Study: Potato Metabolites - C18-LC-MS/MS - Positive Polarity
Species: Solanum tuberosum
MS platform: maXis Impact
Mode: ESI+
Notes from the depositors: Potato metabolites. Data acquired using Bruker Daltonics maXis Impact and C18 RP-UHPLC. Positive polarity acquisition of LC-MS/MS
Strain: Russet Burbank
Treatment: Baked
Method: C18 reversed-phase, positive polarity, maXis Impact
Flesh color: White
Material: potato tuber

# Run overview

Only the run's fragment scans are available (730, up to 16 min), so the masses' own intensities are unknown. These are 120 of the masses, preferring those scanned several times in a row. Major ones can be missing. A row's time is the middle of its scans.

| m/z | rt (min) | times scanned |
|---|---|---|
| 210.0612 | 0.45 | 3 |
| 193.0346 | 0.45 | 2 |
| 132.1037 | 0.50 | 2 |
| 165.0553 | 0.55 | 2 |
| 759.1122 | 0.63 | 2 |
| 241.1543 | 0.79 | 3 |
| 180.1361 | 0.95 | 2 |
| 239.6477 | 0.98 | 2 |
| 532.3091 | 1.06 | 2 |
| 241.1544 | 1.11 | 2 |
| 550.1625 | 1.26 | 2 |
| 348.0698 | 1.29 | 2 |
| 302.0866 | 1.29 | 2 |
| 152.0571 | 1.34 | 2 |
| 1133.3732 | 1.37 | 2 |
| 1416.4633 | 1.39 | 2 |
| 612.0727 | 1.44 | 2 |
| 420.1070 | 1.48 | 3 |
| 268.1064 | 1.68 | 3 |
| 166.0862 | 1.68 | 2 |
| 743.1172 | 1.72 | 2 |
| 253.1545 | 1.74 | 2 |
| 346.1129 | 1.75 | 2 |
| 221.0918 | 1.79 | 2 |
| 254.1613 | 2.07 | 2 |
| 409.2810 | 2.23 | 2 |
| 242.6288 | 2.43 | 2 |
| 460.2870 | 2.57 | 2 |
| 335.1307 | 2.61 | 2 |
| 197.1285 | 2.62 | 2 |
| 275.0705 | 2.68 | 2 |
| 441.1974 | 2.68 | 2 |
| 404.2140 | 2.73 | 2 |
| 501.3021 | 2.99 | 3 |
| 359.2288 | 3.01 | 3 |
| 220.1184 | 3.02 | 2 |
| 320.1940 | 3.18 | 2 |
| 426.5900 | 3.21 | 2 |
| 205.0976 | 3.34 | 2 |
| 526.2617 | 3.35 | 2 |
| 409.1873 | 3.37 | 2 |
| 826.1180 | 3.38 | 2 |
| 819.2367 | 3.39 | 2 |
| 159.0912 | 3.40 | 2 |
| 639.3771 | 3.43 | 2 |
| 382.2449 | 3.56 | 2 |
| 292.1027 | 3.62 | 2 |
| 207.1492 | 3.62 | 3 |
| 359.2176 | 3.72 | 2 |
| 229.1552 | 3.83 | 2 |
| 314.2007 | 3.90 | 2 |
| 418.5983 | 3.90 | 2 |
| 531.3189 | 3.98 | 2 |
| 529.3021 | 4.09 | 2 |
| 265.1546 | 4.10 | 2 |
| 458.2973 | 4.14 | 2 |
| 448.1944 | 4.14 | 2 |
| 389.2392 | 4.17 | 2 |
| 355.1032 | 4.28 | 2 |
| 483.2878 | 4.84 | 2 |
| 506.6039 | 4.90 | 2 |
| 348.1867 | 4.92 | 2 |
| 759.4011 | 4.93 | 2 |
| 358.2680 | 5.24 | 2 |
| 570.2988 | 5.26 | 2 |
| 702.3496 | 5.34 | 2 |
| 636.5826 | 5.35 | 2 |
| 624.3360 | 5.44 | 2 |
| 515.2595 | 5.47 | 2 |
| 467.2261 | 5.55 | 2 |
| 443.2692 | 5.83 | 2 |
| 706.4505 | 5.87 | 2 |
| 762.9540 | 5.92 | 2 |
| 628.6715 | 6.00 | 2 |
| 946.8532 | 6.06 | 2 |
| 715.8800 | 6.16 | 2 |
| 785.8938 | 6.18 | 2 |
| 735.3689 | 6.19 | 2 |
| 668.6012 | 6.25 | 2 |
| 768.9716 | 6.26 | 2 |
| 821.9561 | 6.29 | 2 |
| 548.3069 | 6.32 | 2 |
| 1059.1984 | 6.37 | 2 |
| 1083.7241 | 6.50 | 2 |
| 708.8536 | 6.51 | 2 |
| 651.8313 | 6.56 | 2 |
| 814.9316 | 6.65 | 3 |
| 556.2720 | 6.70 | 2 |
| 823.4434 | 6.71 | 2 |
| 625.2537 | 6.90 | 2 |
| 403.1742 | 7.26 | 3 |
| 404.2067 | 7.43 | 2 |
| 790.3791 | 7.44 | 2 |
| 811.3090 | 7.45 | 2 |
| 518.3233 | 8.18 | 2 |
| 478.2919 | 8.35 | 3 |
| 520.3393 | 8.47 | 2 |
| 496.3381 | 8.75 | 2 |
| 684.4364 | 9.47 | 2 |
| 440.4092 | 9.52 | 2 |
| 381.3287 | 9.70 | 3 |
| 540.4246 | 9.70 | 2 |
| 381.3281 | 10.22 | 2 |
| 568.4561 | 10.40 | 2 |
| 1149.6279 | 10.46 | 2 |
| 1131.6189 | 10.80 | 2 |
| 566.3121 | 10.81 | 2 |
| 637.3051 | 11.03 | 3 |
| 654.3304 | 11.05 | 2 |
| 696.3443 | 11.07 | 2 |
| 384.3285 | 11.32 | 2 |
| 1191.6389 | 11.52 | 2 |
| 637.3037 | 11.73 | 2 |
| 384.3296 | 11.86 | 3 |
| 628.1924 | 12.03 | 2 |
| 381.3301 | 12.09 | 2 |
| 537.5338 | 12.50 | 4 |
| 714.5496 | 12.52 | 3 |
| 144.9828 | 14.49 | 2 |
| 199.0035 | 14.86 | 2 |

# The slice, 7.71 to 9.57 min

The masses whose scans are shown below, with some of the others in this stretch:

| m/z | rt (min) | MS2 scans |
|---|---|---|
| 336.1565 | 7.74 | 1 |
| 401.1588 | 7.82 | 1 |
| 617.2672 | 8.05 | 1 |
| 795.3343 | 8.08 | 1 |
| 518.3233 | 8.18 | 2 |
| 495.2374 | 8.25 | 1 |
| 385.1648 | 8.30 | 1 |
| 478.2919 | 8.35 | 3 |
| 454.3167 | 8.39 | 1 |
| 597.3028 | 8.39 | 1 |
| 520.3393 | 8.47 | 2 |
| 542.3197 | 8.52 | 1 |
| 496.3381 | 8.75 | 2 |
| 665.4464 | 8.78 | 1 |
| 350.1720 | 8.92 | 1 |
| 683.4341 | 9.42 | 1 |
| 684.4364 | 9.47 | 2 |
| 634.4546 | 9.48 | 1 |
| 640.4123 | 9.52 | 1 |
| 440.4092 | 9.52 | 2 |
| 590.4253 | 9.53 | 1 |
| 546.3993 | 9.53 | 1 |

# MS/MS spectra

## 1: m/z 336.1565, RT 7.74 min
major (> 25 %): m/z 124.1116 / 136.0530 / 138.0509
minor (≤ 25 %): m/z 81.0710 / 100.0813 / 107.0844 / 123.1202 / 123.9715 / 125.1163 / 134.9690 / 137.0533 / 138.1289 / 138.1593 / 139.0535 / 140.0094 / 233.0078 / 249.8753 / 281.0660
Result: By mass alone: 138.1289 C9H16N+. Tentative formulas, best first: C16H22N3O5+ 0.16. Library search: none.

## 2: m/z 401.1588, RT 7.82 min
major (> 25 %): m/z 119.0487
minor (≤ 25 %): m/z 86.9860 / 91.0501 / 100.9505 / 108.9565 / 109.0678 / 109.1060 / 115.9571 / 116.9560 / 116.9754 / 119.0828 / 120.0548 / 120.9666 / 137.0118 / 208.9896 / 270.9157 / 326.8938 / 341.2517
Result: Tentative composition C22H25O7+. A better scan would help confirm this.
Chance of each structure for C22H24O7 [M+H]+: Cc1ccc(C(=O)OCC2OC(O)C(C)(O)C2OC(=O)c2ccc(C)cc2)cc1: 0.16 | not listed: 0.84
Annotated peaks: 119.0487: C8H7O+

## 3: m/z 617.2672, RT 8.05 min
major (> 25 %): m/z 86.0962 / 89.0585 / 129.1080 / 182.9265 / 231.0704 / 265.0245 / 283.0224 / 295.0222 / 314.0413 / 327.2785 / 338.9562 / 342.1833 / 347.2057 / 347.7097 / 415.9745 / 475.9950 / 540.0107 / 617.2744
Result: By mass alone: 89.0585 C4H9O2+, 86.0962 C5H12N+. Possible markers: 89.0585 (polyethylene glycol unit), 86.0962 (leucine or isoleucine immonium). No formula scored well. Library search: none.

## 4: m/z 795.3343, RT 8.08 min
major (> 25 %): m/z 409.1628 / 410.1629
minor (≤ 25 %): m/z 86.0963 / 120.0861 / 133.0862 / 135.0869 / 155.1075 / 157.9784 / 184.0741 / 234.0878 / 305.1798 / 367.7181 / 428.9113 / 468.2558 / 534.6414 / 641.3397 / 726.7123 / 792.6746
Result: By mass alone: 155.1075 C9H15O2+, 86.0963 C5H12N+. No formula scored well. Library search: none.

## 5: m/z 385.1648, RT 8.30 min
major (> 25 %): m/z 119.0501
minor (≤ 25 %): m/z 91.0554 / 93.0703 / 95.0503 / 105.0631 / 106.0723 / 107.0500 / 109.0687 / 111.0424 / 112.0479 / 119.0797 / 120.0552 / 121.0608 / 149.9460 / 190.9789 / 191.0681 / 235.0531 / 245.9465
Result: Tentative composition C22H25O6+.
Chance of each structure for C22H24O6 [M+H]+: Cc1ccc(OCOC2COC3C(OC(=O)c4ccc(C)cc4)COC23)cc1: 0.19 | COC1CC(OC(=O)c2ccc(C)cc2)C(COC(=O)c2ccc(C)cc2)O1: 0.05 | Cc1ccc(C(=O)OCC2(COC(=O)c3ccc(C)cc3)OCC(C)O2)cc1: 0.04 | not listed: 0.72
Annotated peaks: 91.0554: C7H7+ | 93.0703: C7H9+ | 95.0503: C6H7O+ | 107.0500: C7H7O+ | 119.0501: C8H7O+

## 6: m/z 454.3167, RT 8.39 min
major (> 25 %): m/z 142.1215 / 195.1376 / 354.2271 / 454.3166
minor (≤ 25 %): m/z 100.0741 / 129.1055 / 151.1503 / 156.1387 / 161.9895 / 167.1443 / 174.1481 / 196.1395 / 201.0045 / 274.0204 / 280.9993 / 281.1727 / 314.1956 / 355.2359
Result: Tentative composition C25H44NO6+.
Annotated peaks: 142.1215: C8H16NO+ | 156.1387: C9H18NO+ | 167.1443: C11H19O+ | 174.1481: C9H20NO2+ | 195.1376: C12H19O2+ | 281.1727: C16H25O4+ (loss of C9H19NO2) | 314.1956: C16H28NO5+ (loss of C9H16O) | 354.2271: C19H32NO5+ (loss of C6H12O) | 454.3166: precursor

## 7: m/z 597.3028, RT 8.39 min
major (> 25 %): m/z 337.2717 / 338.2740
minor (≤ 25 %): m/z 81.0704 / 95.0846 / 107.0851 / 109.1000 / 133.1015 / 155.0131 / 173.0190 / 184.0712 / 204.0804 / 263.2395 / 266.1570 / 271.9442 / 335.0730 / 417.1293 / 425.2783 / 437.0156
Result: Tentatively the lipid LPI 18:2 (C27H49O12P, [M+H]+).
Annotated peaks: 81.0704: C6H9+ | 95.0846: C7H11+ | 107.0851: C8H11+ | 109.1000: C8H13+ | 133.1015: C10H13+ | 335.0730: C9H20O11P+ | 337.2717: C21H37O3+

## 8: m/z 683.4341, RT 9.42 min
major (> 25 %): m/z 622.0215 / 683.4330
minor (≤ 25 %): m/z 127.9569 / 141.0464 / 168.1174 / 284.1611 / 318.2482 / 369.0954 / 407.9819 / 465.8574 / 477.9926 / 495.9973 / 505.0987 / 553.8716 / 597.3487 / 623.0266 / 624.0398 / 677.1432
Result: Tentative composition C35H64NaO11+. Another ion of the same compound would help confirm this.

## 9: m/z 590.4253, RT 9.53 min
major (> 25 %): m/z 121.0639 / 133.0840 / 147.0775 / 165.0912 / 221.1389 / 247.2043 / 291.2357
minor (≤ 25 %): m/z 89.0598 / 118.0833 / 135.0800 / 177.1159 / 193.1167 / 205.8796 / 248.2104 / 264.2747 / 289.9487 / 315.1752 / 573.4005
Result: Tentative composition C31H60NO9+. A better scan would help confirm this. Some main peaks are unassigned, so the spectrum may be mixed.

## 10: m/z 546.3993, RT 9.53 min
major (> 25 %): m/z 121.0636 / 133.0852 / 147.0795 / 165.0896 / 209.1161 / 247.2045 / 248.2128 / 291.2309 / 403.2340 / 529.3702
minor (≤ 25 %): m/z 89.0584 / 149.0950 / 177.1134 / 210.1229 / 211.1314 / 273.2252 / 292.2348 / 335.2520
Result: Likely formula C29H52O8 ([M+NH4]+, ion C29H56NO8+). A better scan would help confirm this.
Chance of each structure for C29H52O8 [M+NH4]+: CCCCCCCCCc1ccc(OCCOCCOCCOCCOCCOCCOCCO)cc1: 0.35 | CCCCCCCCCc1ccccc1OCCOCCOCCOCCOCCOCCOCCO: 0.03 | not listed: 0.62
Annotated peaks: 121.0636: C8H9O+ | 147.0795: C10H11O+ | 149.0950: C10H13O+ | 209.1161: C12H17O3+ | 211.1314: C12H19O3+ | 247.2045: C17H27O+ | 291.2309: C19H31O2+ | 403.2340: C20H35O8+ (loss of C9H21N) | 529.3702: C29H53O8+ (loss of NH3)

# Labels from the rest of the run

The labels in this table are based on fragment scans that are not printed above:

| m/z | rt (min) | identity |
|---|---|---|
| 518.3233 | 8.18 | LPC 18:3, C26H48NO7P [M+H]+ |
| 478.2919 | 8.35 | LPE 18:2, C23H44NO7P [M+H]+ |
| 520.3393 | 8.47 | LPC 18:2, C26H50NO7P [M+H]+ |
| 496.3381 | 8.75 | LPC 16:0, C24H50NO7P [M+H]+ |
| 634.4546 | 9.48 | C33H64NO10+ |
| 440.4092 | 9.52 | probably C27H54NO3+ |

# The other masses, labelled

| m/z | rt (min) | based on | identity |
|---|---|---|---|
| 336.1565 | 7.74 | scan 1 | unlabelled |
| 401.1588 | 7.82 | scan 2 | tentatively C22H25O7+ |
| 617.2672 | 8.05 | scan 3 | unlabelled |
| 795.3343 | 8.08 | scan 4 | unlabelled |
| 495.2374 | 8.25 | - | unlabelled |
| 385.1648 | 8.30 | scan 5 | tentatively C22H25O6+ |
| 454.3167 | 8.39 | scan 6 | tentatively C25H44NO6+ |
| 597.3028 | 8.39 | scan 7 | tentatively LPI 18:2, C27H49O12P [M+H]+ |
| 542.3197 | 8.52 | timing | probably [M+Na]+ of the molecule that gives 520.3393 (LPC 18:2) |
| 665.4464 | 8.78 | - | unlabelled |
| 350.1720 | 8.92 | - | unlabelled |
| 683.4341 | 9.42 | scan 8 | tentatively C35H64NaO11+ |
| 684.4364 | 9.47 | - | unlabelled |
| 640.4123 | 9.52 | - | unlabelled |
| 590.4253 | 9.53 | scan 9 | tentatively C31H60NO9+ (the spectrum may be mixed) |
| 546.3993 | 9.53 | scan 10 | probably C29H52O8 [M+NH4]+ |

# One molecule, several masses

- At 8.47 min, 2 masses probably come from one molecule, LPC 18:2 (C26H50NO7P): 520.3393 [M+H]+ and 542.3197 [M+Na]+.